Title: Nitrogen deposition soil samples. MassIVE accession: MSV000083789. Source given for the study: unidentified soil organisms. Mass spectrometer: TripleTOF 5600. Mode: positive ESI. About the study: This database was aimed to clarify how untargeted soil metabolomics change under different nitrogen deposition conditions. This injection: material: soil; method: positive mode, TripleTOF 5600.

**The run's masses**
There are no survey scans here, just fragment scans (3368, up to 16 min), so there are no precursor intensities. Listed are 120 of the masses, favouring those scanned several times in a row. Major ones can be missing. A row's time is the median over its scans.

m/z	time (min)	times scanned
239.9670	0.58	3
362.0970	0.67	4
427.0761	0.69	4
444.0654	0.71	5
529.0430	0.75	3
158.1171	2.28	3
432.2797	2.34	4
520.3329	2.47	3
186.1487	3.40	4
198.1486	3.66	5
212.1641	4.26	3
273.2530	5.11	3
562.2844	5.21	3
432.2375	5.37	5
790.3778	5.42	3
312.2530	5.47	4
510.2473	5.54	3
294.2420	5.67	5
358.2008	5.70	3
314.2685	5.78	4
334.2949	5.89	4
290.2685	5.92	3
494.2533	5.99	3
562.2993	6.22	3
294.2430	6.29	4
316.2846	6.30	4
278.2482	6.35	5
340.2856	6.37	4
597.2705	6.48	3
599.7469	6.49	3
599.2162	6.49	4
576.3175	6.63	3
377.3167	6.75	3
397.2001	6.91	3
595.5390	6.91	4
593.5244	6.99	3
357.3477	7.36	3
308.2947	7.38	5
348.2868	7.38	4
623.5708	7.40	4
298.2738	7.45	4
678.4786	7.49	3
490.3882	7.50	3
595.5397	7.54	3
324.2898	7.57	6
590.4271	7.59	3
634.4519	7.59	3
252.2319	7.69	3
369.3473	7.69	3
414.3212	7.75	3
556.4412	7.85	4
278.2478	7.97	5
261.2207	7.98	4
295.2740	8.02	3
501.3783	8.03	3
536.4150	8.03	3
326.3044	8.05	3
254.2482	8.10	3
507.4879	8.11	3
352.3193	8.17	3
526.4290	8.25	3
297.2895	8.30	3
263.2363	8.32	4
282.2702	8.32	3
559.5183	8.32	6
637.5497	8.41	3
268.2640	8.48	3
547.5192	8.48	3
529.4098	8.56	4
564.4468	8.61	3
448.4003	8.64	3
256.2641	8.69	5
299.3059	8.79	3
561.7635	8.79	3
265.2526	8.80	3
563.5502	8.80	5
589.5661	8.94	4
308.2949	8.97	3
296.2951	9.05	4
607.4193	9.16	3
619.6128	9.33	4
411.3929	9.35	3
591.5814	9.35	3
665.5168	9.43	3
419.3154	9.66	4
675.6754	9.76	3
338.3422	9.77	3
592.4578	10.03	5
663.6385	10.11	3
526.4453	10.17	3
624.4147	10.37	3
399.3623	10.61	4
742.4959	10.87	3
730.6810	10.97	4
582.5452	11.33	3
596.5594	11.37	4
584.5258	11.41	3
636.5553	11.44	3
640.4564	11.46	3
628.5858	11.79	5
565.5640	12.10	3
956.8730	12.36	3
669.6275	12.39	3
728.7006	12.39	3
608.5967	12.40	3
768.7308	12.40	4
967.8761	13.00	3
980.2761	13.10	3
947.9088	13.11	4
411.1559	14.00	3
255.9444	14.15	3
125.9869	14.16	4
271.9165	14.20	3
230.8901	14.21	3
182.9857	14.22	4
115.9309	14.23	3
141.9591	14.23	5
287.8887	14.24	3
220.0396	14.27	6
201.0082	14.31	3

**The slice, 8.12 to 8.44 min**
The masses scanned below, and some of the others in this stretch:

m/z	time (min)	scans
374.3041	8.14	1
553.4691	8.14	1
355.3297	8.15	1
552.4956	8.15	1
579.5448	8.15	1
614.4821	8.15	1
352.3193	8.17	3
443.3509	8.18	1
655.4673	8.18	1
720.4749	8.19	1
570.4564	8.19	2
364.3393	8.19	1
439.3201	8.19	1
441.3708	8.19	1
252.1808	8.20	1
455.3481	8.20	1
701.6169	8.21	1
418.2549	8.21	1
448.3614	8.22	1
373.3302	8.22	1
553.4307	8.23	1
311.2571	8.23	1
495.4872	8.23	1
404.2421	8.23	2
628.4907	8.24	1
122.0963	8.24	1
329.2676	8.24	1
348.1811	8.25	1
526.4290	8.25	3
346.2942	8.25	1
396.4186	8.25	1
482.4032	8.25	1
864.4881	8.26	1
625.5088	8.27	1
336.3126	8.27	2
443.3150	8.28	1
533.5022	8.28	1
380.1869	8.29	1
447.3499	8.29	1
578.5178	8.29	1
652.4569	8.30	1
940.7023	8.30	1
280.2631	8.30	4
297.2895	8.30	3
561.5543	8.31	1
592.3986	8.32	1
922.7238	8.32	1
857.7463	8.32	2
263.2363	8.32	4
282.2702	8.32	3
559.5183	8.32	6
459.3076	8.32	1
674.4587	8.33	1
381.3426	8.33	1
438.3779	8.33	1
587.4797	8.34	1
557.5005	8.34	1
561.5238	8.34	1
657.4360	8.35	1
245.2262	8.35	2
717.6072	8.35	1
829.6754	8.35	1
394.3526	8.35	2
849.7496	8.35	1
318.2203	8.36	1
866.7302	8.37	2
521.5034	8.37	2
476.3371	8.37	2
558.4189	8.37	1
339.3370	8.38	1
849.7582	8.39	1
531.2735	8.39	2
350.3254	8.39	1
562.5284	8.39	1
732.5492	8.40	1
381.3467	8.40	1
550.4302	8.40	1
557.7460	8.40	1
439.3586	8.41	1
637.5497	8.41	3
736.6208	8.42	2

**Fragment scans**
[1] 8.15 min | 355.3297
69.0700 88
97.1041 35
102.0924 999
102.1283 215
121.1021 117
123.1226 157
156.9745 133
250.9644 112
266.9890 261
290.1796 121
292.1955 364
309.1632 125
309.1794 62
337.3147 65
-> Small ions: 121.1021 C9H13+, 102.1283 C6H16N+, 102.0924 C5H12NO+, 69.0700 C5H9+.

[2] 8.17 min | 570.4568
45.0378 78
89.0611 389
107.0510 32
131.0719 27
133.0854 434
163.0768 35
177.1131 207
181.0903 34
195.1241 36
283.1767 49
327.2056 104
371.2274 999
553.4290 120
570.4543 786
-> C29H64NO9+; most likely C29H60O9 as [M+NH4]+. No structure assigned.
Peak assignments: m/z 570.4543 precursor | m/z 553.4290 C29H61O9+ (loss of NH3) | m/z 371.2274 C16H35O9+ | m/z 283.1767 C12H27O7+ | m/z 177.1131 C8H17O4+ | m/z 133.0854 C6H13O3+ | m/z 89.0611 C4H9O2+
Structure candidates for C29H60O9 [M+NH4]+, most likely first: CCCCCCCCCCCC(C)OCCOCCOCCOCCOCCOCCOCCOCCO: 23% | CCCCCCCCCCCCCOCCOCCOCCOCCOCCOCCOCCOCCO: 6% | CCCCCCC(CCCCCC)OCCOCCOCCOCCOCCOCCOCCOCCO (in silico): 3% | something else: 68%

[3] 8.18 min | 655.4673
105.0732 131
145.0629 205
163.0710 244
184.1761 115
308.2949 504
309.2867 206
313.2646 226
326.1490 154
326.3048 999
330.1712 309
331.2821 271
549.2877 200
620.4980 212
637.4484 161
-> No confident match or formula.

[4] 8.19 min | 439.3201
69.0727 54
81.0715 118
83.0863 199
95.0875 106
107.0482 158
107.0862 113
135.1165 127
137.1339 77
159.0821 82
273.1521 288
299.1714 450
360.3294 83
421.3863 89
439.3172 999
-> Small ions: 137.1339 C10H17+, 107.0862 C8H11+, 83.0863 C6H11+.

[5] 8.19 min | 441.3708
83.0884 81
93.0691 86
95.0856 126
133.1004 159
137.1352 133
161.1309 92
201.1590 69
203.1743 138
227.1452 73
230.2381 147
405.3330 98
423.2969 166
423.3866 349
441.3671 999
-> Small ions: 95.0856 C7H11+.

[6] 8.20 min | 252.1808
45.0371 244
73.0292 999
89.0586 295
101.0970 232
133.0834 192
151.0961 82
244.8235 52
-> Tentatively 2-[2-(2-butoxyethoxy)ethoxy]ethyl formate, CCCCOCCOCCOCCOC=O (C11H22O5, [M+NH4]+). Likely class: Carboxylic acids and derivatives.
Peak assignments: m/z 151.0961 C6H15O4+ | m/z 101.0970 C6H13O+ | m/z 89.0586 C4H9O2+ | m/z 73.0292 C3H5O2+
Structure candidates for C11H22O5 [M+NH4]+, most likely first: 2-[2-(2-butoxyethoxy)ethoxy]ethyl formate, CCCCOCCOCCOCCOC=O: 52% | something else: 48%

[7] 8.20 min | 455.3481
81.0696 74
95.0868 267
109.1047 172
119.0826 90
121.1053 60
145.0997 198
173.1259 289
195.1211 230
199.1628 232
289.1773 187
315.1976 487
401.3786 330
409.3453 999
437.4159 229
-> Neutral losses: CH2O2 to 409.3453. Small ions: 95.0868 C7H11+.

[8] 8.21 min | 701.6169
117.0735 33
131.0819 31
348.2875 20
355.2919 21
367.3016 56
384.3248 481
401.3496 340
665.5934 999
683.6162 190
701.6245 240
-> Ion formula probably C44H81N2O4+.

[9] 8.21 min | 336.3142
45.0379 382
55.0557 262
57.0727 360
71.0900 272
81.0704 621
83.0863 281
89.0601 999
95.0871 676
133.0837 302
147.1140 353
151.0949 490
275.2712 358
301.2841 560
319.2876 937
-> Ion formula probably C19H38N5+. A better scan would help confirm this. Some main peaks are unassigned, so the spectrum may be mixed.

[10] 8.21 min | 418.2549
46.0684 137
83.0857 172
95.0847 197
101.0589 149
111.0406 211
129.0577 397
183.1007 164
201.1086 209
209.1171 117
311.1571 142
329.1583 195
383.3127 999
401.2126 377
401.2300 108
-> Neutral losses: NH3 to 401.2300. Small ions: 83.0857 C6H11+.

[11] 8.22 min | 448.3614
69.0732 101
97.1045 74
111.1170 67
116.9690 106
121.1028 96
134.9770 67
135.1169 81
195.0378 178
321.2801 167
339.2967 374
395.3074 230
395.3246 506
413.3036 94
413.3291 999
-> Ion formula probably C24H50NO6+. A better scan would help confirm this.

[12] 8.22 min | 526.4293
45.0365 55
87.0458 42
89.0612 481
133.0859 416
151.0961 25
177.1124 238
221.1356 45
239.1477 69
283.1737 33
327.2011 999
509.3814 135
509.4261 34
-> C27H60NO8+; most likely C27H56O8 as [M+NH4]+. No structure assigned. Likely class: Organooxygen compounds.
Peak assignments: m/z 327.2011 C14H31O8+ | m/z 239.1477 C10H23O6+

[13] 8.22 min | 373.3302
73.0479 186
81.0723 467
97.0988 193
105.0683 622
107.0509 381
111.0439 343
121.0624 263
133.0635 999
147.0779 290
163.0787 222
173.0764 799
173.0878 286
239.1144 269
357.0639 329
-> No annotation.

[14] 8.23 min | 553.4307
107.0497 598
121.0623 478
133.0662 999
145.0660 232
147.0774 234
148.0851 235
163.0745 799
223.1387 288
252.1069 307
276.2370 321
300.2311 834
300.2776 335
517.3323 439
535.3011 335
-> Elutes with scan 2, and together they fit one molecule, C29H60O9, as [M+NH4]+ there and [M+H]+ here. That would make the ion C29H61O9+.
Peak assignments: m/z 163.0745 C10H11O2+ | m/z 145.0660 C10H9O+ | m/z 133.0662 C9H9O+ | m/z 107.0497 C7H7O+

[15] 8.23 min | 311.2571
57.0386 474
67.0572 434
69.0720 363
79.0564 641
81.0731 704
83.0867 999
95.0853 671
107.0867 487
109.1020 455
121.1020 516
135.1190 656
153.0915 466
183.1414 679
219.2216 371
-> The ion is C19H35O3+.

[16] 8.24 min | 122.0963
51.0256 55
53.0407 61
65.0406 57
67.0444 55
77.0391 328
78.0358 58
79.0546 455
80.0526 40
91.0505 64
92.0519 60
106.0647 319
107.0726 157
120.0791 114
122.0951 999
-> Candidate ion formulas, none certain: C8H12N+ 0.72. The first would be C8H11N as [M+H]+. Assuming C8H12N+: fragments: 106.0647 C7H8N+, 79.0546 C6H7+, 77.0391 C6H5+. Neutral losses: C2H7N to 77.0391.

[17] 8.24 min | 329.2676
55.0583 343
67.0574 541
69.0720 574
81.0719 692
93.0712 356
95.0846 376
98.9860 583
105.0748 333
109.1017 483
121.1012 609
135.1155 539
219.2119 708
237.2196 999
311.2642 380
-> The ion is C19H37O4+.

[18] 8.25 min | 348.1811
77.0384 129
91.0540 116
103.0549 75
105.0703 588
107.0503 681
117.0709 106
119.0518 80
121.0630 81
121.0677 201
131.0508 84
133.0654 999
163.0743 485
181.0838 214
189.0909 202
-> C19H26NO5+; most likely C19H22O5 as [M+NH4]+. No structure assigned.
Peak assignments: m/z 189.0909 C12H13O2+ | m/z 163.0743 C10H11O2+ | m/z 133.0654 C9H9O+ | m/z 117.0709 C9H9+ | m/z 107.0503 C7H7O+ | m/z 105.0703 C8H9+ | m/z 103.0549 C8H7+ | m/z 91.0540 C7H7+ | m/z 77.0384 C6H5+
Structure candidates for C19H22O5 [M+NH4]+, most likely first: OCC(O)COc1ccc(Cc2ccc(OCC3CO3)cc2)cc1: 18% | OCC(O)COc1ccccc1Cc1ccccc1OCC1CO1: 6% | OCC(O)COc1ccccc1Cc1ccc(OCC2CO2)cc1: 5% | something else: 71%

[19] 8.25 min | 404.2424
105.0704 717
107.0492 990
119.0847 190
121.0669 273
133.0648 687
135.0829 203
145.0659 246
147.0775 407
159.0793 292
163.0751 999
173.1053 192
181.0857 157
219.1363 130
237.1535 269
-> C23H34NO5+; most likely C23H33NO5 as [M+H]+. No structure assigned.
Peak assignments: m/z 181.0857 C10H13O3+ | m/z 163.0751 C10H11O2+ | m/z 145.0659 C10H9O+ | m/z 133.0648 C9H9O+ | m/z 119.0847 C9H11+ | m/z 107.0492 C7H7O+ | m/z 105.0704 C8H9+

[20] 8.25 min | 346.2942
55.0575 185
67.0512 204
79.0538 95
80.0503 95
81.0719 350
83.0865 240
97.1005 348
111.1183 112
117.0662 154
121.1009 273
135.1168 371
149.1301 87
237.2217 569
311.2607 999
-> C19H40NO4+; most likely C19H36O4 as [M+NH4]+. No structure assigned. Likely class: Glycerolipids.
Peak assignments: m/z 311.2607 C19H35O3+ (loss of H2O + NH3) | m/z 237.2217 C16H29O+ | m/z 135.1168 C10H15+ | m/z 121.1009 C9H13+ | m/z 111.1183 C8H15+ | m/z 97.1005 C7H13+ | m/z 83.0865 C6H11+ | m/z 79.0538 C6H7+

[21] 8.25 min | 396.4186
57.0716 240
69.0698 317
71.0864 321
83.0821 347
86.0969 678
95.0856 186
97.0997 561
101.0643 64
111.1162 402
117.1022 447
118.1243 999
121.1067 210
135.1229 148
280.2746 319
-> Small ions: 117.1022 C5H13N2O+, 111.1162 C8H15+, 95.0856 C7H11+, 86.0969 C5H12N+, 71.0864 C5H11+, 69.0698 C5H9+.

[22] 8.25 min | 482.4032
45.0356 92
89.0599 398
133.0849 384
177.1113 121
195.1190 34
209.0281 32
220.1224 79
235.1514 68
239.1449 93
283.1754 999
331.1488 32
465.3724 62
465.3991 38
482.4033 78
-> C25H56NO7+; most likely C25H52O7 as [M+NH4]+. No structure assigned. Likely class: Organooxygen compounds.
Peak assignments: m/z 482.4033 precursor | m/z 283.1754 C12H27O7+
Structure candidates for C25H52O7 [M+NH4]+, most likely first: CCCCCCCCCCCCCOCCOCCOCCOCCOCCOCCO: 12% | CCCCCCCCCCCC(C)OCCOCCOCCOCCOCCOCCO (in silico): 7% | something else: 81%

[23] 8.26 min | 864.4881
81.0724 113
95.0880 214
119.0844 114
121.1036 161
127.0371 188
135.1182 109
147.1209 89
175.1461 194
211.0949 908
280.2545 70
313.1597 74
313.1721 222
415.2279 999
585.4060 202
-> Small ions: 135.1182 C10H15+.

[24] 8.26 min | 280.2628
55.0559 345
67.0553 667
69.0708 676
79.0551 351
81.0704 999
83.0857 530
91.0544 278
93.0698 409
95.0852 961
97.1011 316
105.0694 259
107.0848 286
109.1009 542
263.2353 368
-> The ion is C18H34NO+. Likely class: Fatty Acyls.
Peak assignments: m/z 263.2353 C18H31O+ (loss of NH3) | m/z 109.1009 C8H13+ | m/z 107.0848 C8H11+ | m/z 105.0694 C8H9+ | m/z 97.1011 C7H13+ | m/z 95.0852 C7H11+ | m/z 93.0698 C7H9+ | m/z 91.0544 C7H7+ | m/z 83.0857 C6H11+ | m/z 81.0704 C6H9+ | m/z 79.0551 C6H7+ | m/z 69.0708 C5H9+ | m/z 67.0553 C5H7+

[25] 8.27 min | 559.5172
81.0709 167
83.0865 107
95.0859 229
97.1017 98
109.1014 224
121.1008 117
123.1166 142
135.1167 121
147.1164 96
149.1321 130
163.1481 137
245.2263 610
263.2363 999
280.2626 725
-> The ion is C36H67N2O2+.
Peak assignments: m/z 280.2626 C18H34NO+ | m/z 263.2363 C18H31O+ | m/z 245.2263 C18H29+ | m/z 163.1481 C12H19+ | m/z 149.1321 C11H17+ | m/z 147.1164 C11H15+ | m/z 135.1167 C10H15+ | m/z 123.1166 C9H15+ | m/z 121.1008 C9H13+ | m/z 109.1014 C8H13+ | m/z 97.1017 C7H13+ | m/z 95.0859 C7H11+ | m/z 83.0865 C6H11+ | m/z 81.0709 C6H9+

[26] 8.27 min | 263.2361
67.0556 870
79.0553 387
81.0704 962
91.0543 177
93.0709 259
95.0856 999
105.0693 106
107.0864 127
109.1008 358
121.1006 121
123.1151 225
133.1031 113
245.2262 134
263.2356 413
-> The ion is C18H31O+. Likely class: Fatty Acyls.
Peak assignments: m/z 263.2356 precursor | m/z 245.2262 C18H29+ (loss of H2O) | m/z 121.1006 C9H13+ | m/z 109.1008 C8H13+ | m/z 107.0864 C8H11+ | m/z 105.0693 C8H9+ | m/z 95.0856 C7H11+ | m/z 93.0709 C7H9+ | m/z 91.0543 C7H7+ | m/z 81.0704 C6H9+ | m/z 79.0553 C6H7+ | m/z 67.0556 C5H7+

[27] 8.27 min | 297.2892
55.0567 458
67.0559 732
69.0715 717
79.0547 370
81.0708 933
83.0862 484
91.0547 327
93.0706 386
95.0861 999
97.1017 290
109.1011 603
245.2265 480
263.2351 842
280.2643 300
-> The ion is C18H37N2O+. This ion alone may not settle the call.
Peak assignments: m/z 280.2643 C18H34NO+ (loss of NH3) | m/z 109.1011 C8H13+ | m/z 97.1017 C7H13+ | m/z 95.0861 C7H11+ | m/z 93.0706 C7H9+ | m/z 91.0547 C7H7+ | m/z 83.0862 C6H11+ | m/z 81.0708 C6H9+ | m/z 79.0547 C6H7+

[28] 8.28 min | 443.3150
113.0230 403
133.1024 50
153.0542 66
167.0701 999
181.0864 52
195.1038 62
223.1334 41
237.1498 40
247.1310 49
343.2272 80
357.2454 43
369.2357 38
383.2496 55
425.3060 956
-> [M+H]+ of C28H42O4; a weak lead is C=C1CCC2C(C)(CCC=C(C)C)C(O)CCC2(C)C1Cc1c(OC)oc(C)c(C)c1=O or something close to it.
Peak assignments: m/z 425.3060 C28H41O3+ (loss of H2O) | m/z 357.2454 C23H33O3+ (loss of C5H10O) | m/z 343.2272 C22H31O3+ | m/z 223.1334 C13H19O3+ | m/z 181.0864 C10H13O3+ | m/z 167.0701 C9H11O3+ | m/z 153.0542 C8H9O3+ | m/z 133.1024 C10H13+ | m/z 113.0230 C5H5O3+
Structure candidates for C28H42O4 [M+H]+, most likely first: C=C1CCC2C(C)(CCC=C(C)C)C(O)CCC2(C)C1Cc1c(OC)oc(C)c(C)c1=O: 38% | something else: 62%

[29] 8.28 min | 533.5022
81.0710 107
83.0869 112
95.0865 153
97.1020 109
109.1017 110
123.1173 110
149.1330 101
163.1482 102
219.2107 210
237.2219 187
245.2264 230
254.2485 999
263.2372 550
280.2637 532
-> Candidate ion formulas, none certain: C34H65N2O2+ 0.50. Small ions: 163.1482 C12H19+, 149.1330 C11H17+, 123.1173 C9H15+, 109.1017 C8H13+, 97.1020 C7H13+, 95.0865 C7H11+, 83.0869 C6H11+, 81.0710 C6H9+.

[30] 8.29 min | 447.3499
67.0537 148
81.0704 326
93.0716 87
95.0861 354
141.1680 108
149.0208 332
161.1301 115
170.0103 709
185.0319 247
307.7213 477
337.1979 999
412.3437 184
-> Small ions: 95.0861 C7H11+, 81.0704 C6H9+.

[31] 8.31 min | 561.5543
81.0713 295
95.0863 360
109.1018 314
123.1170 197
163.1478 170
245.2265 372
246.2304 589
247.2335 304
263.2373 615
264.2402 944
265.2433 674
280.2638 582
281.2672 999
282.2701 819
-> Small ions: 123.1170 C9H15+, 109.1018 C8H13+, 95.0863 C7H11+, 81.0713 C6H9+.

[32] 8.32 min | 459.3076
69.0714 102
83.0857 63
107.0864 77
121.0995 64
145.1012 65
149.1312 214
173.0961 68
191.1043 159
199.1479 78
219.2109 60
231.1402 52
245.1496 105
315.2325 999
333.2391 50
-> C28H43O5+; most likely C28H42O5 as [M+H]+. No structure assigned. Likely class: Prenol lipids.
Peak assignments: m/z 315.2325 C21H31O2+ | m/z 231.1402 C15H19O2+ | m/z 219.2109 C16H27+ | m/z 199.1479 C15H19+ | m/z 173.0961 C12H13O+ | m/z 145.1012 C11H13+ | m/z 107.0864 C8H11+ | m/z 83.0857 C6H11+
Structure candidates for C28H42O5 [M+H]+, most likely first: Chaxine B, CC(C)C(C)C=CC(C)C1CCC2C(=CC(=O)OC3(C)CCC(O)CC3=O)C(=O)CCC21C: 42% | CC(C)C(C)C=CC(C)C1CCC2C(=CC(=O)OC3CCC(C)(O)C(=O)C3)C(=O)CCC21C: 21% | something else: 37%

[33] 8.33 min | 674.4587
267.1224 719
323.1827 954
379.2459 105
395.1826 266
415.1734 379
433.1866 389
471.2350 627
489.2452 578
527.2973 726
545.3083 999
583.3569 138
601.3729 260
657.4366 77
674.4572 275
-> Likely CC(C)(C)c1cc(CCC(=O)OCC(CO)(CO)COC(=O)CCc2cc(C(C)(C)C)c(O)c(C(C)(C)C)c2)cc(C(C)(C)C)c1O (C39H60O8, [M+NH4]+). Likely class: Benzene and substituted derivatives.
Peak assignments: m/z 674.4572 precursor | m/z 657.4366 C39H61O8+ (loss of NH3) | m/z 601.3729 C35H53O8+ (loss of C4H11N) | m/z 545.3083 C31H45O8+ | m/z 489.2452 C27H37O8+ | m/z 433.1866 C23H29O8+ | m/z 379.2459 C22H35O5+ | m/z 323.1827 C25H23+ | m/z 267.1224 C14H19O5+
Structure candidates for C39H60O8 [M+NH4]+, most likely first: CC(C)(C)c1cc(CCC(=O)OCC(CO)(CO)COC(=O)CCc2cc(C(C)(C)C)c(O)c(C(C)(C)C)c2)cc(C(C)(C)C)c1O: 71% | something else: 29%

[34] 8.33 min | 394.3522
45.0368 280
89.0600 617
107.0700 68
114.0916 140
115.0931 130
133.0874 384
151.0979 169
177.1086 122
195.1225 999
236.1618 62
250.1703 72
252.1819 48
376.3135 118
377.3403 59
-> C21H48NO5+; most likely C21H44O5 as [M+NH4]+. No structure assigned.
Peak assignments: m/z 252.1819 C11H26NO5+ | m/z 195.1225 C8H19O5+ | m/z 151.0979 C6H15O4+ | m/z 107.0700 C4H11O3+
Structure candidates for C21H44O5 [M+NH4]+, most likely first: 2-[2-[2-(2-tridecoxyethoxy)ethoxy]ethoxy]ethanol, CCCCCCCCCCCCCOCCOCCOCCOCCO: 13% | 2-[2-[2-(2-tridecan-7-yloxyethoxy)ethoxy]ethoxy]ethanol, CCCCCCC(CCCCCC)OCCOCCOCCOCCO: 6% | CCCCCCCCCCCC(C)OCCOCCOCCOCCO (in silico): 4% | something else: 77%

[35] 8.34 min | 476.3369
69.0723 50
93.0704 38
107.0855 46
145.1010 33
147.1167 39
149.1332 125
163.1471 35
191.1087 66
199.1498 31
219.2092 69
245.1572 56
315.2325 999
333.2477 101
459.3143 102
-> Comes out with scan 32, and together they fit one molecule, C28H42O5, as [M+H]+ there and [M+NH4]+ here. [M+NH4]+ of C28H42O5; a weak lead is Chaxine B, CC(C)C(C)C=CC(C)C1CCC2C(=CC(=O)OC3(C)CCC(O)CC3=O)C(=O)CCC21C or something close to it. Likely class: Prenol lipids.
Peak assignments: m/z 459.3143 C28H43O5+ (loss of NH3) | m/z 315.2325 C21H31O2+ | m/z 149.1332 C11H17+ | m/z 107.0855 C8H11+
Structure candidates for C28H42O5 [M+NH4]+, most likely first: Chaxine B, CC(C)C(C)C=CC(C)C1CCC2C(=CC(=O)OC3(C)CCC(O)CC3=O)C(=O)CCC21C: 41% | CC(C)C(C)C=CC(C)C1CCC2C(=CC(=O)OC3CCC(C)(O)C(=O)C3)C(=O)CCC21C: 6% | something else: 53%

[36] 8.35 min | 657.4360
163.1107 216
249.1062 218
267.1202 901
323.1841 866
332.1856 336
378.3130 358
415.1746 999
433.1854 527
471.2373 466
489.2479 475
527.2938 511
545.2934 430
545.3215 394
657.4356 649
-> Comes out with scan 33, and together they fit one molecule, C39H60O8, as [M+NH4]+ there and [M+H]+ here. The ion is then C39H61O8+.
Peak assignments: m/z 657.4356 precursor | m/z 489.2479 C27H37O8+ | m/z 471.2373 C27H35O7+ | m/z 433.1854 C23H29O8+ | m/z 415.1746 C23H27O7+ | m/z 323.1841 C18H27O5+ | m/z 163.1107 C11H15O+

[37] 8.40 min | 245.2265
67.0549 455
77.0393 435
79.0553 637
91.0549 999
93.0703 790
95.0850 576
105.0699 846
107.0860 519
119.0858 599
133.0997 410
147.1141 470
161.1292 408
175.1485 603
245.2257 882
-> The ion is C18H29+.
Peak assignments: m/z 245.2257 precursor | m/z 175.1485 C13H19+ (loss of C5H10) | m/z 119.0858 C9H11+ | m/z 107.0860 C8H11+ | m/z 105.0699 C8H9+ | m/z 95.0850 C7H11+ | m/z 93.0703 C7H9+ | m/z 91.0549 C7H7+ | m/z 79.0553 C6H7+ | m/z 77.0393 C6H5+ | m/z 67.0549 C5H7+

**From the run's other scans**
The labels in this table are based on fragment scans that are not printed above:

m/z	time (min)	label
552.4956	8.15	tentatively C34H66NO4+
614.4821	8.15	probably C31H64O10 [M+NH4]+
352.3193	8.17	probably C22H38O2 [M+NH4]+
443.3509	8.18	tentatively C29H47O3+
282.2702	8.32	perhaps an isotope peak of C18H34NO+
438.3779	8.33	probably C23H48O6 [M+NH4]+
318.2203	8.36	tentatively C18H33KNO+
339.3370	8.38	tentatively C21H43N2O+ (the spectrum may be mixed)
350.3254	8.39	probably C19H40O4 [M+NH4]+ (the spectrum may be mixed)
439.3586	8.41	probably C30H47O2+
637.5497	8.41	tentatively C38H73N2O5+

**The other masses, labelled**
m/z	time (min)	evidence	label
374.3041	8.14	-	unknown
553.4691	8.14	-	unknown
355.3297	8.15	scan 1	unknown
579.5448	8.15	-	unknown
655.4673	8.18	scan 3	unknown
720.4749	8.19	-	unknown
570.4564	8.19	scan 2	probably C29H60O9 [M+NH4]+
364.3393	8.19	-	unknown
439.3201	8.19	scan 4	unknown
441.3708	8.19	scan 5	unknown
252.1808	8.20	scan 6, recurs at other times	tentatively 2-[2-(2-butoxyethoxy)ethoxy]ethyl formate, C11H22O5 [M+NH4]+, usually a lab contaminant (perhaps background, or a peak's tail)
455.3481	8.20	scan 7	unknown
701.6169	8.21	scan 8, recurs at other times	tentatively C44H81N2O4+ (perhaps background, or a peak's tail)
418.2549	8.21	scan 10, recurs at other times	unknown (perhaps background, or a peak's tail)
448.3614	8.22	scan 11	tentatively C24H50NO6+
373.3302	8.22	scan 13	unknown
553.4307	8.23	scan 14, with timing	probably [M+H]+ of the molecule that gives 570.4564 (C29H60O9)
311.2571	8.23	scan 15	probably C19H35O3+
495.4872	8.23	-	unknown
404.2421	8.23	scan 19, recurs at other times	probably C23H33NO5 [M+H]+ (perhaps background, or a peak's tail)
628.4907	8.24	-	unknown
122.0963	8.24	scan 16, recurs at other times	unknown (perhaps background, or a peak's tail)
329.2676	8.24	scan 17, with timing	probably [M+H]+ of the molecule that gives 346.2942 (C19H36O4)
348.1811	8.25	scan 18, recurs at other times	probably C19H22O5 [M+NH4]+ (perhaps background, or a peak's tail)
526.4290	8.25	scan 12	probably C27H56O8 [M+NH4]+
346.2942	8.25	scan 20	probably C19H36O4 [M+NH4]+
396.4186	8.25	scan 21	unknown
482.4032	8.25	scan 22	probably C25H52O7 [M+NH4]+
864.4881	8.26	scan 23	unknown
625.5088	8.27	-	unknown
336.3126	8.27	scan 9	tentatively C19H38N5+ (the spectrum may be mixed)
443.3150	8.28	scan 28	tentatively C=C1CCC2C(C)(CCC=C(C)C)C(O)CCC2(C)C1Cc1c(OC)oc(C)c(C)c1=O or an isomer, C28H42O4 [M+H]+
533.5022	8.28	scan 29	unknown
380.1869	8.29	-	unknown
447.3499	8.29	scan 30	unknown
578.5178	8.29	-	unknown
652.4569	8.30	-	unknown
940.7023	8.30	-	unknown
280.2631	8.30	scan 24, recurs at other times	C18H34NO+ (perhaps background, or a peak's tail)
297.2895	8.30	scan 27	probably C18H37N2O+
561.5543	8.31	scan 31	unknown
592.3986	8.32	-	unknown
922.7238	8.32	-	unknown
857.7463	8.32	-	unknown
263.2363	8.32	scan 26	C18H31O+
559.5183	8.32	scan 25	C36H67N2O2+
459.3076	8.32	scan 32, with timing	probably [M+H]+ of the molecule that gives 476.3371 (tentatively Chaxine B or an isomer)
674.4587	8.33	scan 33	likely CC(C)(C)c1cc(CCC(=O)OCC(CO)(CO)COC(=O)CCc2cc(C(C)(C)C)c(O)c(C(C)(C)C)c2)cc(C(C)(C)C)c1O, C39H60O8 [M+NH4]+, usually a lab contaminant
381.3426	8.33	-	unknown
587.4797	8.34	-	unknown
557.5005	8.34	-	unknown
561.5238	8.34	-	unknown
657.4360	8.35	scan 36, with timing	probably [M+H]+ of the molecule that gives 674.4587 (C39H60O8), usually a lab contaminant
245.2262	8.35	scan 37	C18H29+
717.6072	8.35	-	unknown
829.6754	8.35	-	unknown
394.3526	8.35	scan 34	probably C21H44O5 [M+NH4]+
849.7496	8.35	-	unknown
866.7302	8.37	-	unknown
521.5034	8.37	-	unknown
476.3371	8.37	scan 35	tentatively Chaxine B or an isomer, C28H42O5 [M+NH4]+
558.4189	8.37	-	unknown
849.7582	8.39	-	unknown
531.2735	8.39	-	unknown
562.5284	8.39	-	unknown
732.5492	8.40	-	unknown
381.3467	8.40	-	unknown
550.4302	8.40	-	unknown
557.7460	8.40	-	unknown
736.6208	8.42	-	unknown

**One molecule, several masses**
- At 8.19 min, 2 masses probably come from one molecule, C29H60O9: 570.4564 [M+NH4]+ and 553.4307 [M+H]+.
- At 8.25 min, 2 masses probably come from one molecule, C19H36O4: 346.2942 [M+NH4]+ and 329.2676 [M+H]+.
- At 8.33 min, 2 masses probably come from one molecule, likely CC(C)(C)c1cc(CCC(=O)OCC(CO)(CO)COC(=O)CCc2cc(C(C)(C)C)c(O)c(C(C)(C)C)c2)cc(C(C)(C)C)c1O (C39H60O8), usually a lab contaminant: 674.4587 [M+NH4]+ and 657.4360 [M+H]+.
- At 8.37 min, 2 masses probably come from one molecule, tentatively Chaxine B or an isomer (C28H42O5): 476.3371 [M+NH4]+ and 459.3076 [M+H]+.